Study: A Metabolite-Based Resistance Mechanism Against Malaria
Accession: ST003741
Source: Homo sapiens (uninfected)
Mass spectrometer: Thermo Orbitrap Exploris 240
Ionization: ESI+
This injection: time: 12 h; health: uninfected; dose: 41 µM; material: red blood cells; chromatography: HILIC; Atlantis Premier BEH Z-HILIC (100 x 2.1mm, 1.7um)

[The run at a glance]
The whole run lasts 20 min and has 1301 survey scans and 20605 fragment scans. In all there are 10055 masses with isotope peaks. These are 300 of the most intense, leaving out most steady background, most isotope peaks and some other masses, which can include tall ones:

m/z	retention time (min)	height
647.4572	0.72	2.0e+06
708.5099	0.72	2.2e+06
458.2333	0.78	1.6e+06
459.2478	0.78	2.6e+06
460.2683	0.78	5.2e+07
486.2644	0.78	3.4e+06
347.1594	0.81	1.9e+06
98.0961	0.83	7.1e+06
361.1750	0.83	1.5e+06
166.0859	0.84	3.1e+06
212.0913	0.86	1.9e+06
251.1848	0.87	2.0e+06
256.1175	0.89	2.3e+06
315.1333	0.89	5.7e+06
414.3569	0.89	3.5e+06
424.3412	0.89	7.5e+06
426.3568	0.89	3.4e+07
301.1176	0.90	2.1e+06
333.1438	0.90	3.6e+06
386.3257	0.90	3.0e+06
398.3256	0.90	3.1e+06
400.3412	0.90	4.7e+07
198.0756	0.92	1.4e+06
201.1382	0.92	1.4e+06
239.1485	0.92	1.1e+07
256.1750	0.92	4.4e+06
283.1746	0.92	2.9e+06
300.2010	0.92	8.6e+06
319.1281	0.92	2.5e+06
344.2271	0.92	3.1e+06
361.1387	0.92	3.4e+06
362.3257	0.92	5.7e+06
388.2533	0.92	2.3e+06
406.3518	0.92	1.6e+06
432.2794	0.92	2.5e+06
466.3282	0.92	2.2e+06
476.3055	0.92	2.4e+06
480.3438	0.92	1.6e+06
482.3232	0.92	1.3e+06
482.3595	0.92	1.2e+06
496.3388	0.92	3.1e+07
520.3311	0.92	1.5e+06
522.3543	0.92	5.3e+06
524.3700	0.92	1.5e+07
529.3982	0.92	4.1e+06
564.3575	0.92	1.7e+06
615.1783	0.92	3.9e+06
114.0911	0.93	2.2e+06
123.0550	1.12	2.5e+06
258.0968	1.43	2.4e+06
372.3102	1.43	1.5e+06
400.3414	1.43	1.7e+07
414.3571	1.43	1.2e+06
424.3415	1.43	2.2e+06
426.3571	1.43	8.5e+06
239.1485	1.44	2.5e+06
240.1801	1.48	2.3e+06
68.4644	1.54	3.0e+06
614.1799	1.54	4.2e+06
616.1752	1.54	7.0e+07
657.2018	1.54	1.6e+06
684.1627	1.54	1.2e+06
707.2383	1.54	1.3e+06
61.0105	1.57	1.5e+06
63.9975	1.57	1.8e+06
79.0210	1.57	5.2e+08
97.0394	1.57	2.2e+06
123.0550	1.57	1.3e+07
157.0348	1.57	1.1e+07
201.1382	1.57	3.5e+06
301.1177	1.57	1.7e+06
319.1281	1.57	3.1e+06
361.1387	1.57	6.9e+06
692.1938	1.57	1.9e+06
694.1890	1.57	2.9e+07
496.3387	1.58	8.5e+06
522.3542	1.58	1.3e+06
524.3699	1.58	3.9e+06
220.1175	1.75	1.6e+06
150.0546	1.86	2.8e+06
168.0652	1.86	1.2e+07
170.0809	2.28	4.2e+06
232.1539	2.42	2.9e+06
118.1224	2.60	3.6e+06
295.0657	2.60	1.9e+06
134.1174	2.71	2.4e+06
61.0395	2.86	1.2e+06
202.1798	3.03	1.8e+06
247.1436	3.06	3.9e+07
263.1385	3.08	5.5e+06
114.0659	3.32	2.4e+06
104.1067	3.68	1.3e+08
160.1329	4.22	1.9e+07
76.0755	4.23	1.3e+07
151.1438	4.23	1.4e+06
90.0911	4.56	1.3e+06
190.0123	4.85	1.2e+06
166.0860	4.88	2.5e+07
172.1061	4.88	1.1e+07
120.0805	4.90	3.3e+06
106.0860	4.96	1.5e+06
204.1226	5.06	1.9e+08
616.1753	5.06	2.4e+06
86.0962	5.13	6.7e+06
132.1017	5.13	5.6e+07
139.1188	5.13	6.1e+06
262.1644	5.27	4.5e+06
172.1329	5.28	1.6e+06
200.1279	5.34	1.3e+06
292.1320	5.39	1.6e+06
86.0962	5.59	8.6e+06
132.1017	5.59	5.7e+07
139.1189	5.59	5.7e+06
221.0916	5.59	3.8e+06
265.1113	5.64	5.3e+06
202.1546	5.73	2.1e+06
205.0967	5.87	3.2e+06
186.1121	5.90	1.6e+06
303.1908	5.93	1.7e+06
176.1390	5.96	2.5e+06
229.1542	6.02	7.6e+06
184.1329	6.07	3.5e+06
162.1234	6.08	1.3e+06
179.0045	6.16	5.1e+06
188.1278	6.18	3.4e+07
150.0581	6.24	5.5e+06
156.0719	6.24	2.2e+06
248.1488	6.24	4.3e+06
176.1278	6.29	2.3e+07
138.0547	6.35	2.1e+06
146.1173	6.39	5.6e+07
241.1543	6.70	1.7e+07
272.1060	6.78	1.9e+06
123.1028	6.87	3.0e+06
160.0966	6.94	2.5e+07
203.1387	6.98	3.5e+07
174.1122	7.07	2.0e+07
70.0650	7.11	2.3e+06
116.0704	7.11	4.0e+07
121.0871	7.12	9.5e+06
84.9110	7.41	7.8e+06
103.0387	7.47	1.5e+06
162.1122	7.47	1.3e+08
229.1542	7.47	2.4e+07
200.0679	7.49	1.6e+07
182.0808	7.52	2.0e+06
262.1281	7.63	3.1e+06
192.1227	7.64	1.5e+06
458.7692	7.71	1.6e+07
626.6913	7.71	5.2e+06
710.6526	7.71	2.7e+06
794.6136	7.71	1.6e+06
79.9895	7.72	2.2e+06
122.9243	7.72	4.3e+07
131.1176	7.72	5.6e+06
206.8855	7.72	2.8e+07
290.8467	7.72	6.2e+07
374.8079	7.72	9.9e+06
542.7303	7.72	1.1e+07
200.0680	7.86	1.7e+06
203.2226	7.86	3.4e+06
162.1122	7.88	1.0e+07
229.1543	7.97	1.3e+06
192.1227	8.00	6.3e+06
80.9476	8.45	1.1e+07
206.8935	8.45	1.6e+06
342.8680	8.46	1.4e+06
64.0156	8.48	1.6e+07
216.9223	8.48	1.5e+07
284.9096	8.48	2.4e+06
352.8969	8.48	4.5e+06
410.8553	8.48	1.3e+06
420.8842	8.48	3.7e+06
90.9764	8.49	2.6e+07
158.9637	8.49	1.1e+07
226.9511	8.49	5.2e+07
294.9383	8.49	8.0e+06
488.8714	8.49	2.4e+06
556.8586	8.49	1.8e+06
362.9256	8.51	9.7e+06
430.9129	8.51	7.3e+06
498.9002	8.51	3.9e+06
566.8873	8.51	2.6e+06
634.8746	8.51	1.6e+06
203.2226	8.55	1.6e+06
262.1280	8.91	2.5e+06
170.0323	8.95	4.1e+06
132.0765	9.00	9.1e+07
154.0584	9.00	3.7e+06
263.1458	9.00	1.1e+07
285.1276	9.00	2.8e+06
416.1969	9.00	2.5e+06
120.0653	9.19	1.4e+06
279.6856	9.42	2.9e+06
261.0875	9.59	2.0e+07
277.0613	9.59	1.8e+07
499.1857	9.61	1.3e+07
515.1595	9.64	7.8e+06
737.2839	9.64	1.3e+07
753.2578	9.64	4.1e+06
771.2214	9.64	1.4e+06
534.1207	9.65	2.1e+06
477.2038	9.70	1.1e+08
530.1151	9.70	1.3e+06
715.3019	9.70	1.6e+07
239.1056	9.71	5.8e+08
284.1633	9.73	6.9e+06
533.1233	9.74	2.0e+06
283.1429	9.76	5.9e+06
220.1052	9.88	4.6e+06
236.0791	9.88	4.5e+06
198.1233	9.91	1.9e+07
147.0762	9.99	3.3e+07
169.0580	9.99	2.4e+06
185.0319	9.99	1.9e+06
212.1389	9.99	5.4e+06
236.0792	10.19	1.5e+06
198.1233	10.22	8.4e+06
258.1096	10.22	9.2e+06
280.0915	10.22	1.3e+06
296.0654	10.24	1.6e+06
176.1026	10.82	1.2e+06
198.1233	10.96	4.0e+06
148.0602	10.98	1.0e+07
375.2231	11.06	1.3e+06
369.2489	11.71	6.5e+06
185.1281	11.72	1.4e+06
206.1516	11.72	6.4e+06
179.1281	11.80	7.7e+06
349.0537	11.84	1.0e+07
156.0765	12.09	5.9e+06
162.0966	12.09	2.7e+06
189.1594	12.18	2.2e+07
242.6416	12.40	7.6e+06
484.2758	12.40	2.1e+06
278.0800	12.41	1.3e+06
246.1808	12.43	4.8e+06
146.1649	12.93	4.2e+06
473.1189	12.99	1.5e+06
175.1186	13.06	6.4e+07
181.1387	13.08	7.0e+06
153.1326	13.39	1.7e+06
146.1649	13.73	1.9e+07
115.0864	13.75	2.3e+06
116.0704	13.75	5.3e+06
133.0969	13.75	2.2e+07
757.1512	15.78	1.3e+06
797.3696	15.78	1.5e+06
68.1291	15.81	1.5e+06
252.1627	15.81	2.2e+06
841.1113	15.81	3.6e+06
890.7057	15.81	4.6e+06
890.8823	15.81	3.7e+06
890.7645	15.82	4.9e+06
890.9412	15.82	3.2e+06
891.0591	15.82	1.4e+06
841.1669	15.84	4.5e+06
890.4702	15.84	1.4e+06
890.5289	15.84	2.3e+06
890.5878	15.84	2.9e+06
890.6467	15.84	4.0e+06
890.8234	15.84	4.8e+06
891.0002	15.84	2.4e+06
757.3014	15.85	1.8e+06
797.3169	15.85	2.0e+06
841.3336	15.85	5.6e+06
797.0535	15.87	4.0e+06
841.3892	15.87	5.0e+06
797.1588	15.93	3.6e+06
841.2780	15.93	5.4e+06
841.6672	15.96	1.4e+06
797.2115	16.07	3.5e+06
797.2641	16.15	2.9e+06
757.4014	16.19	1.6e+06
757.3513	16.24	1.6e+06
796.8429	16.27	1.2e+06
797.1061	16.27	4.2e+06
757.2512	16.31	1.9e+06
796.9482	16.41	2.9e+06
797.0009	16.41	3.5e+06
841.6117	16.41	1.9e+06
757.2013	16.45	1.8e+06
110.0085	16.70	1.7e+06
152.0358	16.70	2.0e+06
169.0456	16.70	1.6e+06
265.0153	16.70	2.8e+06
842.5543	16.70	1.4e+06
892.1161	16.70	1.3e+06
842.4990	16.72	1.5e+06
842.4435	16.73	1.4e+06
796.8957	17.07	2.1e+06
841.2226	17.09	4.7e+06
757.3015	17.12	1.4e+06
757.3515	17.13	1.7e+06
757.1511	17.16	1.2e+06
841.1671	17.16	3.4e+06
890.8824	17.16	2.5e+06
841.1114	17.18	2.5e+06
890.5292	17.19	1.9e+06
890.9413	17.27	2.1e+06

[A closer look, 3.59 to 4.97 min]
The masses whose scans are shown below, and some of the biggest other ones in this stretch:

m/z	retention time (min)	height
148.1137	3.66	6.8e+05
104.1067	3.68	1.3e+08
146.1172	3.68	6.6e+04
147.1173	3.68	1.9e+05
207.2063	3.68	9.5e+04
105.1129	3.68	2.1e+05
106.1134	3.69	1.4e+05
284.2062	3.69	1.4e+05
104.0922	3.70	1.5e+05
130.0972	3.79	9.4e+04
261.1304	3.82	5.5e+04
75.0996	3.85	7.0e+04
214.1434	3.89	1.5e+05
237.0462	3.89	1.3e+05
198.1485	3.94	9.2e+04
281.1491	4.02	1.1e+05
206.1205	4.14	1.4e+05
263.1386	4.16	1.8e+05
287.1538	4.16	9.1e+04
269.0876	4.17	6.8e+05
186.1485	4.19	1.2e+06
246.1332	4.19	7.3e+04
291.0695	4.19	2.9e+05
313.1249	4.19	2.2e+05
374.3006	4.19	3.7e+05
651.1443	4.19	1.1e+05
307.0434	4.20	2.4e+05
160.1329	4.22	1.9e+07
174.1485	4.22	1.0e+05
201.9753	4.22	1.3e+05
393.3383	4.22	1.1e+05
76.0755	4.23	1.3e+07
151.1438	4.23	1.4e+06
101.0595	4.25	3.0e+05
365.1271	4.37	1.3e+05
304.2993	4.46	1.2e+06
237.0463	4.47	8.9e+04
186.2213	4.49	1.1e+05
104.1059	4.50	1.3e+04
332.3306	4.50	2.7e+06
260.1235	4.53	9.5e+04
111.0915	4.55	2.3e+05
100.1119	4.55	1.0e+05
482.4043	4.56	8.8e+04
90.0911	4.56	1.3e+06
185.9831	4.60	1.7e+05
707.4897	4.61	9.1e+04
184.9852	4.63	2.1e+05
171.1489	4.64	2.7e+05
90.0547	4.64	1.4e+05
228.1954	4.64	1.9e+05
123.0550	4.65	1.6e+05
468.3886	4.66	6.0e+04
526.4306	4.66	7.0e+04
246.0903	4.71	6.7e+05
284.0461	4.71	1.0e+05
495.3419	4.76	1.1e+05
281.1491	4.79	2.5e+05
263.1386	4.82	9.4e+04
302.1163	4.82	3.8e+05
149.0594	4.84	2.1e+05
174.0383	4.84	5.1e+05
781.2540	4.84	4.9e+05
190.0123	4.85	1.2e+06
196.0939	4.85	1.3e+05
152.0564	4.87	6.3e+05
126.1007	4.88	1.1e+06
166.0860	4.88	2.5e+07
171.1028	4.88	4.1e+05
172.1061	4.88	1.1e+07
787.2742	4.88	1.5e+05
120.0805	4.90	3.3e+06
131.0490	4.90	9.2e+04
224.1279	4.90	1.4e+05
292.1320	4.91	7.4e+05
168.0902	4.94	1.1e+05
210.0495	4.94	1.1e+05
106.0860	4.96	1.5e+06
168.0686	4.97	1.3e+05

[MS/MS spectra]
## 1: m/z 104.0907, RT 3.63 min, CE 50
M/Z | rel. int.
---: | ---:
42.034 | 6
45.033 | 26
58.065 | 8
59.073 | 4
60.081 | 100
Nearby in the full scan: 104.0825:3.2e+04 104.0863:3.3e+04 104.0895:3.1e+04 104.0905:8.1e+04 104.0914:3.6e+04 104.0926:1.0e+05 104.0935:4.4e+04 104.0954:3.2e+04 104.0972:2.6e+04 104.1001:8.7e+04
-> Unknown. The spectrum may be mixed.

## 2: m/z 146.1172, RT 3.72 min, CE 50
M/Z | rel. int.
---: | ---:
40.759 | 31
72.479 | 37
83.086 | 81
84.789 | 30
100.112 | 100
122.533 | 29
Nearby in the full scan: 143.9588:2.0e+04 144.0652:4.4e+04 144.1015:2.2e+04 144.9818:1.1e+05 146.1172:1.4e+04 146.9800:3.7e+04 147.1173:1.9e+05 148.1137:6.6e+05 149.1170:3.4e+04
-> Mass differences fit CH2O2 to 100.112. Ion formula C7H16NO2+; adduct and structure open. Confidence 1.00. Likely class: Carboxylic acids and derivatives.

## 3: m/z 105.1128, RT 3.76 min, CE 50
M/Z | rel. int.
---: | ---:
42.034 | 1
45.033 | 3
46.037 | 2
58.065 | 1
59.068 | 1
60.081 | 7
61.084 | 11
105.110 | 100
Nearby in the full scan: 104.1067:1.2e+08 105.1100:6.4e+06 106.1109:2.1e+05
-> Small ions: 60.081 C3H10N+, 58.065 C3H8N+.

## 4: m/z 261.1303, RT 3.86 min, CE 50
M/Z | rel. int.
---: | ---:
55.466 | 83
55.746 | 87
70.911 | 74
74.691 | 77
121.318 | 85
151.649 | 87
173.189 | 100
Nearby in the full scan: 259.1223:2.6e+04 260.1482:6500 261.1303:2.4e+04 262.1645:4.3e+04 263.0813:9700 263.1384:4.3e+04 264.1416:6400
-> Ion formula C10H22NaO6+; adduct and structure open. Another ion of the same compound would help confirm this. Much of the strong signal is not assigned to this ion.

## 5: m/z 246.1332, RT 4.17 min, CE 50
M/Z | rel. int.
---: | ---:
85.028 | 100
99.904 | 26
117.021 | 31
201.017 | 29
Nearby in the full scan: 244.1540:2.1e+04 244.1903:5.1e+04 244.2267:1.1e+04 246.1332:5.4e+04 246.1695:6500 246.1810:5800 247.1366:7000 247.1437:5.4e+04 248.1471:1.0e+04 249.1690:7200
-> Best ion formula, uncertain: C11H20NO5+. Confidence 0.71.

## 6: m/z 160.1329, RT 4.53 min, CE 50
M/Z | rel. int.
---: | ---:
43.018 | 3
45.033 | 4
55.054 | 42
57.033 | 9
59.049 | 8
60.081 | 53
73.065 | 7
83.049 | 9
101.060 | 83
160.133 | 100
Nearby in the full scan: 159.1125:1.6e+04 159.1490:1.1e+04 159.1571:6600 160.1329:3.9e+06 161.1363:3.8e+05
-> Ion formula C8H18NO2+; adduct and structure open. Confidence 1.00.

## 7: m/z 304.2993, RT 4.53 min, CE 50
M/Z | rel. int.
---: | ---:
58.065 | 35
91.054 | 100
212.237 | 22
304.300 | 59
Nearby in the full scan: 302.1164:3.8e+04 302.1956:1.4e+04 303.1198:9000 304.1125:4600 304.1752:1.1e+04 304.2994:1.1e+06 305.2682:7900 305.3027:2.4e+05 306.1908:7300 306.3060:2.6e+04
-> Benzododecinium, CCCCCCCCCCCC[N+](C)(C)Cc1ccccc1 or a close isomer (C21H38N, [M]+). Confidence 0.97. Likely class: Benzene and substituted derivatives.

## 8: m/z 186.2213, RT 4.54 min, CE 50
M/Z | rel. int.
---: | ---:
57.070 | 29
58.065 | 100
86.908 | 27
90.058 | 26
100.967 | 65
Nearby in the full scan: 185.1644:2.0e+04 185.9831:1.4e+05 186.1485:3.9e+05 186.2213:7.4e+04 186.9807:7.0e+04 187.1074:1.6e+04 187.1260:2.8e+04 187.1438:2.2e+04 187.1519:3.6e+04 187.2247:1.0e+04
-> Fragment formulas: 58.065 C3H8N+, 57.070 C4H9+. Ion formula C12H28N+; adduct and structure open. Confidence 1.00. Likely class: Organonitrogen compounds.

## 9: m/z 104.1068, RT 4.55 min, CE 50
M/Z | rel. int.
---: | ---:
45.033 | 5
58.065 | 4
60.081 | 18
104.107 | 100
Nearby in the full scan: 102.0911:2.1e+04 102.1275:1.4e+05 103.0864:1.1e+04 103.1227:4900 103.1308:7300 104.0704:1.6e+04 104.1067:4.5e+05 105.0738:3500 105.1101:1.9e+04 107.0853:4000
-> Assigned product ions: 60.081 C3H10N+, 58.065 C3H8N+, 45.033 C2H5O+. [M]+ of C5H14NO: Choline, C[N+](C)(C)CCO. Confidence 0.95. Likely class: Organonitrogen compounds.
Possible structures for C5H14NO [M]+ (probability):
- 0.95 Choline, C[N+](C)(C)CCO
- 0.05 something else

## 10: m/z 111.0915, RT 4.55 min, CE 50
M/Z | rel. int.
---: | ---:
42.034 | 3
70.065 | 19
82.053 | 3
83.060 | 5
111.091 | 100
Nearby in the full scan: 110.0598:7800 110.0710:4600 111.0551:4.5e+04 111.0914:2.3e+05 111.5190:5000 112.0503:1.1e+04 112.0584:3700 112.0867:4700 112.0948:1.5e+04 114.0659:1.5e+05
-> Ion formula C6H11N2+; adduct and structure open. Confidence 1.00.

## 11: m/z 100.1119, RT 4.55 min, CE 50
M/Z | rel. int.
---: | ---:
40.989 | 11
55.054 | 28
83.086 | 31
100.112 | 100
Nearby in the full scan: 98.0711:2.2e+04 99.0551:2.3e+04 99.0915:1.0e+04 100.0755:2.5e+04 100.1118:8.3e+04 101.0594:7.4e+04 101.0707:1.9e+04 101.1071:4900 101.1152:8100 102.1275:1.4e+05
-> Ion formula C6H14N+; adduct and structure open. Confidence 1.00.

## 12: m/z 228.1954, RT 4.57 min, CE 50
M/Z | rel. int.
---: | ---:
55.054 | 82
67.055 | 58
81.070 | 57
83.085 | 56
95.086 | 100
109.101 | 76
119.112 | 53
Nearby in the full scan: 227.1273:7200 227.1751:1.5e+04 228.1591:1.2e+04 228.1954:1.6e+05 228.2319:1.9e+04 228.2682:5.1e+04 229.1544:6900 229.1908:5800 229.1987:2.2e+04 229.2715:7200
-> Assigned ions: 109.101 C8H13+, 95.086 C7H11+, 67.055 C5H7+, 55.054 C4H7+. Ion formula C13H26NO2+; adduct and structure open. Confidence 1.00.

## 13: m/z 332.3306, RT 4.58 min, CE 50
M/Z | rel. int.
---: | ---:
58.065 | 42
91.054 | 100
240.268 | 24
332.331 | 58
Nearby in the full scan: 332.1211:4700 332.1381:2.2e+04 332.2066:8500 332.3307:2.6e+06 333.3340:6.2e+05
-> Benzyl-dimethyl-tetradecylammonium, CCCCCCCCCCCCCC[N+](C)(C)Cc1ccccc1 or a close isomer (C23H42N, [M]+). Confidence 0.97. Likely class: Benzene and substituted derivatives.

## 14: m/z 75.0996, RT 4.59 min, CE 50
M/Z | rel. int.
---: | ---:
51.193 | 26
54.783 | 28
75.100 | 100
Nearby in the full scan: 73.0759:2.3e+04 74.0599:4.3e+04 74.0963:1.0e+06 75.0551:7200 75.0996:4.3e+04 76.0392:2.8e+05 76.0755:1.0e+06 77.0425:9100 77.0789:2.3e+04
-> Ion formula C4H12N+; adduct and structure open. What was isolated is the M+1 isotope of that ion.

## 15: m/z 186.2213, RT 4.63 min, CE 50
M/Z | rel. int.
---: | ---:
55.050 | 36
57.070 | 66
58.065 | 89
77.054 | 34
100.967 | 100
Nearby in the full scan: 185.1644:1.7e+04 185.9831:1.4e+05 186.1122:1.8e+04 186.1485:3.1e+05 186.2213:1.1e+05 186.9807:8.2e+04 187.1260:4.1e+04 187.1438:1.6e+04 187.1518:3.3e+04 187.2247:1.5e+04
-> Ion formula C12H28N+; adduct and structure open. The spectrum may be mixed.

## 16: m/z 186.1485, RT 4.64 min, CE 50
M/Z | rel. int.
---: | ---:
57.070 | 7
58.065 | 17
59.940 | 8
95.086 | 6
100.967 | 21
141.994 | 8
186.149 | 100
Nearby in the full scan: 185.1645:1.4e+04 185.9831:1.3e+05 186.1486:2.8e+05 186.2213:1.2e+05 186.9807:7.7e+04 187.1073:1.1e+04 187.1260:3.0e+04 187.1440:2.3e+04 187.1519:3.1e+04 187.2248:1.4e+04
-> Mass differences fit C3H9NO2 to 95.086. Best ion formula, uncertain: C10H20NO2+.

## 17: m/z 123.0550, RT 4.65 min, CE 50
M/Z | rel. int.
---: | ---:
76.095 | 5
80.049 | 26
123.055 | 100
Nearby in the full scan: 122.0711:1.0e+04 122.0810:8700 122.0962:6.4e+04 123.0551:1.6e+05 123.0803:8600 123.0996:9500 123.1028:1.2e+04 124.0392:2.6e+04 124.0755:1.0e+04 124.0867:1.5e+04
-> Mass differences fit HNCO to 80.049. Likely formula C6H6N2O ([M+H]+, ion C6H7N2O+). This scan alone may not settle the call. Confidence 0.80.
Possible structures for C6H6N2O [M+H]+ (probability):
- 0.39 Nicotinamide, NC(=O)c1cccnc1
- 0.08 Isonicotinamide, NC(=O)c1ccncc1
- 0.04 4H-pyrrolo[1,2-e][1,2,5]oxadiazine, C1=NOc2cccn2C1
- 0.49 something else

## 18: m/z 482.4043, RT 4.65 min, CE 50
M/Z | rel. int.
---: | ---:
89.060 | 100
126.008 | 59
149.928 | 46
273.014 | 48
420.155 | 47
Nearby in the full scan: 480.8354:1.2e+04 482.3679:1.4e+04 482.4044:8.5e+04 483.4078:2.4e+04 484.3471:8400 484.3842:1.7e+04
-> Ion formula C25H56NO7+; adduct and structure open. This scan alone may not settle the call. Much of the strong signal is not assigned to this ion.

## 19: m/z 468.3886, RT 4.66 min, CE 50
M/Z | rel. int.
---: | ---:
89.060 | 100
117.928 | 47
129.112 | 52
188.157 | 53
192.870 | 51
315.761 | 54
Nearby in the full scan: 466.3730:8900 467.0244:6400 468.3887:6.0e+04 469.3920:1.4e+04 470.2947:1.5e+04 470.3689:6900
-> Best ion formula, uncertain: C24H54NO7+. This scan alone may not settle the call. Much of the strong signal is not assigned to this ion.

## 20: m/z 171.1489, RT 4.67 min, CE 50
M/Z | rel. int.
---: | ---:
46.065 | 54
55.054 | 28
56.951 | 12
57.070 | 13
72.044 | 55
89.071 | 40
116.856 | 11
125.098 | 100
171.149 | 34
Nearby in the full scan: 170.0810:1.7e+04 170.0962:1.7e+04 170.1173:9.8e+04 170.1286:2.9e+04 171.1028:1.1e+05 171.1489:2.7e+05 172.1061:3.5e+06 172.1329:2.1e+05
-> Likely formula C9H18N2O ([M+H]+, ion C9H19N2O+). Confidence 0.99. Likely class: Organic carbonic acids and derivatives.
Possible structures for C9H18N2O [M+H]+ (probability):
- 0.34 3-Cyclohexyl-1,1-dimethylurea, CN(C)C(=O)NC1CCCCC1
- 0.66 something else

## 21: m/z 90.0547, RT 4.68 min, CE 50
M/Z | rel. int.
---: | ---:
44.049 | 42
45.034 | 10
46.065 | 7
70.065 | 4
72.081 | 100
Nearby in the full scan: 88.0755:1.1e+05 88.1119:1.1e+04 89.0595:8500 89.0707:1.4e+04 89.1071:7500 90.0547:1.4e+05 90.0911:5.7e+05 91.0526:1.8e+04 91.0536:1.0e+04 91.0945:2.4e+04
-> Mass differences fit CH2O2 to 44.049. Likely formula C3H7NO2 ([M+H]+, ion C3H8NO2+). The spectrum may be mixed.

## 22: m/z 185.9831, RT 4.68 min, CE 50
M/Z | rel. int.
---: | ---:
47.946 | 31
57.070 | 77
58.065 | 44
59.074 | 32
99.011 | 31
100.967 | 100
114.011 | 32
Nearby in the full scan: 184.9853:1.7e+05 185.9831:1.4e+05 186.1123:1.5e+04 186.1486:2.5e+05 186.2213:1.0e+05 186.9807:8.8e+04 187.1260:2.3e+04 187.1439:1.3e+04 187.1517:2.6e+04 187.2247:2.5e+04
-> Reads as inorganic or metal-containing ion. This scan alone may not settle the call. Confidence 0.78. The spectrum may be mixed.

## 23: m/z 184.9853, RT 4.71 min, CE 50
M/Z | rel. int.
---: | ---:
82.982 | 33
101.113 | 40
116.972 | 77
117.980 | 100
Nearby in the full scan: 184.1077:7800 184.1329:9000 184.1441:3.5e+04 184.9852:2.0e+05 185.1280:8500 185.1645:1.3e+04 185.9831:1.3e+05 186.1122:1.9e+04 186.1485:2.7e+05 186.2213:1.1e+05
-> Reads as inorganic or metal-containing ion. Confidence 0.65.

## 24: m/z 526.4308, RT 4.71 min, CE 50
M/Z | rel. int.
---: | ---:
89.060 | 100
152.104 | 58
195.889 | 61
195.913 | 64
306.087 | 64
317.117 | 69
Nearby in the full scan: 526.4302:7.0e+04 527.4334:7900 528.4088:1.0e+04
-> Best ion formula, uncertain: C27H60NO8+. This scan alone may not settle the call. Much of the strong signal is not assigned to this ion.

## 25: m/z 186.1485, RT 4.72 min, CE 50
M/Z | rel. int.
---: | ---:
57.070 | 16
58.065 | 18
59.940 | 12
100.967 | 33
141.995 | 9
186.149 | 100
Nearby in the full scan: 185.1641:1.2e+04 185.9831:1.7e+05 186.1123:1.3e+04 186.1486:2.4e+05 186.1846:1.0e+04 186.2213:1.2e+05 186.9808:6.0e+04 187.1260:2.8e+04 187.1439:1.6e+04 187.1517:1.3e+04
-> Best ion formula, uncertain: C10H20NO2+. The spectrum may be mixed.

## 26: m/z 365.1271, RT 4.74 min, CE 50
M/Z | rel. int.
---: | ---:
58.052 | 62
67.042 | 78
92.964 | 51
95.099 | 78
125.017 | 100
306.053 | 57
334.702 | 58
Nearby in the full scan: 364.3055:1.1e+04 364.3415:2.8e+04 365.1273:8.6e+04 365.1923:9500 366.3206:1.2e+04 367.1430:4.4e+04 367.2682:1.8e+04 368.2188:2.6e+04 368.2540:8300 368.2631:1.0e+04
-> Mass differences fit C3H9N to 306.053. Likely formula C16H20N4O4S ([M+H]+, ion C16H21N4O4S+). This scan alone may not settle the call. Confidence 0.82.
Possible structures for C16H20N4O4S [M+H]+ (probability):
- 0.22 Hydroxytorasemide, CC(C)NC(=O)NS(=O)(=O)c1cnccc1Nc1cccc(CO)c1
- 0.15 4'-hydroxy torasemide, Cc1cc(Nc2ccncc2S(=O)(=O)NC(=O)NC(C)C)ccc1O
- 0.63 something else

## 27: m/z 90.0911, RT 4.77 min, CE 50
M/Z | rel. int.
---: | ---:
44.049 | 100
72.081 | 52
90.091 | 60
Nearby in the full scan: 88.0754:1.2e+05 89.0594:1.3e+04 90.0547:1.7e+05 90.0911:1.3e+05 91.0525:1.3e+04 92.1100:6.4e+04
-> Assigned product ions: 72.081 C4H10N+, 44.049 C2H6N+. Likely formula C4H11NO ([M+H]+, ion C4H12NO+). Confidence 0.99. Likely class: Organonitrogen compounds.
Possible structures for C4H11NO [M+H]+ (probability):
- 0.27 2-(ethylamino)ethanol, CCNCCO
- 0.25 Dimethylethanolamine, CN(C)CCO
- 0.05 3-(methylamino)propan-1-ol, CNCCCO
- 0.43 something else

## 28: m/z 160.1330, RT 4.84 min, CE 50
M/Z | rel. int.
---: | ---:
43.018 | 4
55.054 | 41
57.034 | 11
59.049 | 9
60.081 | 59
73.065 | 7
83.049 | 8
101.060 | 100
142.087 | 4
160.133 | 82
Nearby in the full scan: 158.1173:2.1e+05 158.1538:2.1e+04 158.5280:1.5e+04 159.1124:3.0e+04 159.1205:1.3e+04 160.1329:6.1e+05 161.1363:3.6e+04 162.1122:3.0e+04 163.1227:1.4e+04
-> Ion formula C8H18NO2+; adduct and structure open. Confidence 1.00.

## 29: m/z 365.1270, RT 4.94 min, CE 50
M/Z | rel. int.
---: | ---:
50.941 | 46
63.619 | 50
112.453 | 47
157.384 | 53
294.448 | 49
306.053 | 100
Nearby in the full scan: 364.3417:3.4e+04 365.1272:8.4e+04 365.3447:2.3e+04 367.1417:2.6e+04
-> Mass differences fit C3H9N to 306.053. Ion formula C16H21N4O4S+; adduct and structure open. This scan alone may not settle the call. Much of the strong signal is not assigned to this ion.

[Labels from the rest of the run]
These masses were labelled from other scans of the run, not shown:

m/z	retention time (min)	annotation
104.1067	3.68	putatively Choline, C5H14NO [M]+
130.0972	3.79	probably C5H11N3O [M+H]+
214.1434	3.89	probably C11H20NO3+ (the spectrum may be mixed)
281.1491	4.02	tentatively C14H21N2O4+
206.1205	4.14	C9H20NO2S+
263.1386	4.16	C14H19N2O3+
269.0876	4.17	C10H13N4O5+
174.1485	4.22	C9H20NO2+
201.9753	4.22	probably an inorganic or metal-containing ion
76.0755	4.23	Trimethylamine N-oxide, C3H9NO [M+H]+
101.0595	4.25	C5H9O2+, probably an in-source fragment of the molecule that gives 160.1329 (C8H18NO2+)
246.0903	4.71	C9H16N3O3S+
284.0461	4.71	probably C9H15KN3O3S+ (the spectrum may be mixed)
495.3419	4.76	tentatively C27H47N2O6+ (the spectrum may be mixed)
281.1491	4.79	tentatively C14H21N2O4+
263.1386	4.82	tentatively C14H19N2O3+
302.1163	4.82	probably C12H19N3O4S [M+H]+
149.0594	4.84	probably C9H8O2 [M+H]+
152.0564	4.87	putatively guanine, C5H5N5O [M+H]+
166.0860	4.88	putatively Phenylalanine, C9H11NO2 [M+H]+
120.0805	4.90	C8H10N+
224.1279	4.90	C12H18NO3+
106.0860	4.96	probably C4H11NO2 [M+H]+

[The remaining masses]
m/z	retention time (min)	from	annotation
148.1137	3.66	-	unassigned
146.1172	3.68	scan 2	C7H16NO2+
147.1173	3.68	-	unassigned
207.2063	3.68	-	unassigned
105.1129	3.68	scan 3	unassigned
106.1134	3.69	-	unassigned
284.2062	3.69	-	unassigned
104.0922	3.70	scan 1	unassigned
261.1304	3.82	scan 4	probably C10H22NaO6+ (the spectrum may be mixed)
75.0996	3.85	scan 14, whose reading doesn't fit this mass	unassigned
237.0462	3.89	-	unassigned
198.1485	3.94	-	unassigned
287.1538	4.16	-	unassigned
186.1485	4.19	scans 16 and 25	tentatively C10H20NO2+
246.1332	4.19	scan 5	tentatively C11H20NO5+
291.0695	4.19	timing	probably [M+Na]+ of the molecule that gives 269.0876 (C10H12N4O5)
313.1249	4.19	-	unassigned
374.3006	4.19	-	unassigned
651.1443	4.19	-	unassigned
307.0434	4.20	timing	probably [M+K]+ of the molecule that gives 269.0876 (C10H12N4O5)
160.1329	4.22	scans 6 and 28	C8H18NO2+
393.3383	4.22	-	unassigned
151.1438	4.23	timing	probably [2M+H]+ of the molecule that gives 76.0755 (Trimethylamine N-oxide)
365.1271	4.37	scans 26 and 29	probably C16H20N4O4S [M+H]+
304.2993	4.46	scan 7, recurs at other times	Benzododecinium or an isomer, C21H38N [M]+, usually a lab contaminant (perhaps background, or a peak's tail)
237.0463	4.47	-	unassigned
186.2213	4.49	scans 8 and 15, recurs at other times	C12H28N+ (perhaps background, or a peak's tail)
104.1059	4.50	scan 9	Choline, C5H14NO [M]+
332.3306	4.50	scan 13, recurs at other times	Benzyl-dimethyl-tetradecylammonium or an isomer, C23H42N [M]+, usually a lab contaminant (perhaps background, or a peak's tail)
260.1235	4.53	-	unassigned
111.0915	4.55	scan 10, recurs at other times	C6H11N2+ (perhaps background, or a peak's tail)
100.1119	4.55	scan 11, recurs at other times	C6H14N+ (perhaps background, or a peak's tail)
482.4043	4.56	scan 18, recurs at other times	probably C25H56NO7+ (the spectrum may be mixed) (perhaps background, or a peak's tail)
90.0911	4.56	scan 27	probably C4H11NO [M+H]+
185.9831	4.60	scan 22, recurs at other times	probably an inorganic or metal-containing ion (perhaps background, or a peak's tail)
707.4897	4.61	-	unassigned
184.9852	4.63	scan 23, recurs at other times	probably an inorganic or metal-containing ion (perhaps background, or a peak's tail)
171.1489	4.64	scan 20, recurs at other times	probably C9H18N2O [M+H]+ (perhaps background, or a peak's tail)
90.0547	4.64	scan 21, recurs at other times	probably C3H7NO2 [M+H]+ (the spectrum may be mixed) (perhaps background, or a peak's tail)
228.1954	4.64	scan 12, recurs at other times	C13H26NO2+ (perhaps background, or a peak's tail)
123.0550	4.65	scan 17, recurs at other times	probably C6H6N2O [M+H]+ (perhaps background, or a peak's tail)
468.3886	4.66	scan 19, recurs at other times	tentatively C24H54NO7+ (the spectrum may be mixed) (perhaps background, or a peak's tail)
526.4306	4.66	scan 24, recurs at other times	tentatively C27H60NO8+ (the spectrum may be mixed) (perhaps background, or a peak's tail)
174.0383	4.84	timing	probably [M+Na]+ of the molecule that gives 152.0564 (putatively guanine)
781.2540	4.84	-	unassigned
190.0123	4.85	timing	probably [M+K]+ of the molecule that gives 152.0564 (putatively guanine)
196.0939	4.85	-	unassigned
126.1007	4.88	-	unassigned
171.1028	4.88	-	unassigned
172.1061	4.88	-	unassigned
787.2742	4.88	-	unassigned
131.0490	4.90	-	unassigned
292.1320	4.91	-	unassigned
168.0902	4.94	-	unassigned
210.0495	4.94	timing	probably [M+2Na-H]+ of the molecule that gives 166.0860 (putatively Phenylalanine)
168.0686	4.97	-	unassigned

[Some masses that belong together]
- At 4.17 min, 3 masses probably come from one molecule, C10H12N4O5: 269.0876 [M+H]+, 291.0695 [M+Na]+ and 307.0434 [M+K]+.
- At 4.23 min, 2 masses probably come from one molecule, Trimethylamine N-oxide (C3H9NO): 76.0755 [M+H]+ and 151.1438 [2M+H]+.
- At 4.87 min, 3 masses probably come from one molecule, putatively guanine (C5H5N5O): 152.0564 [M+H]+, 174.0383 [M+Na]+ and 190.0123 [M+K]+.
- At 4.88 min, 2 masses probably come from one molecule, putatively Phenylalanine (C9H11NO2): 166.0860 [M+H]+ and 210.0495 [M+2Na-H]+.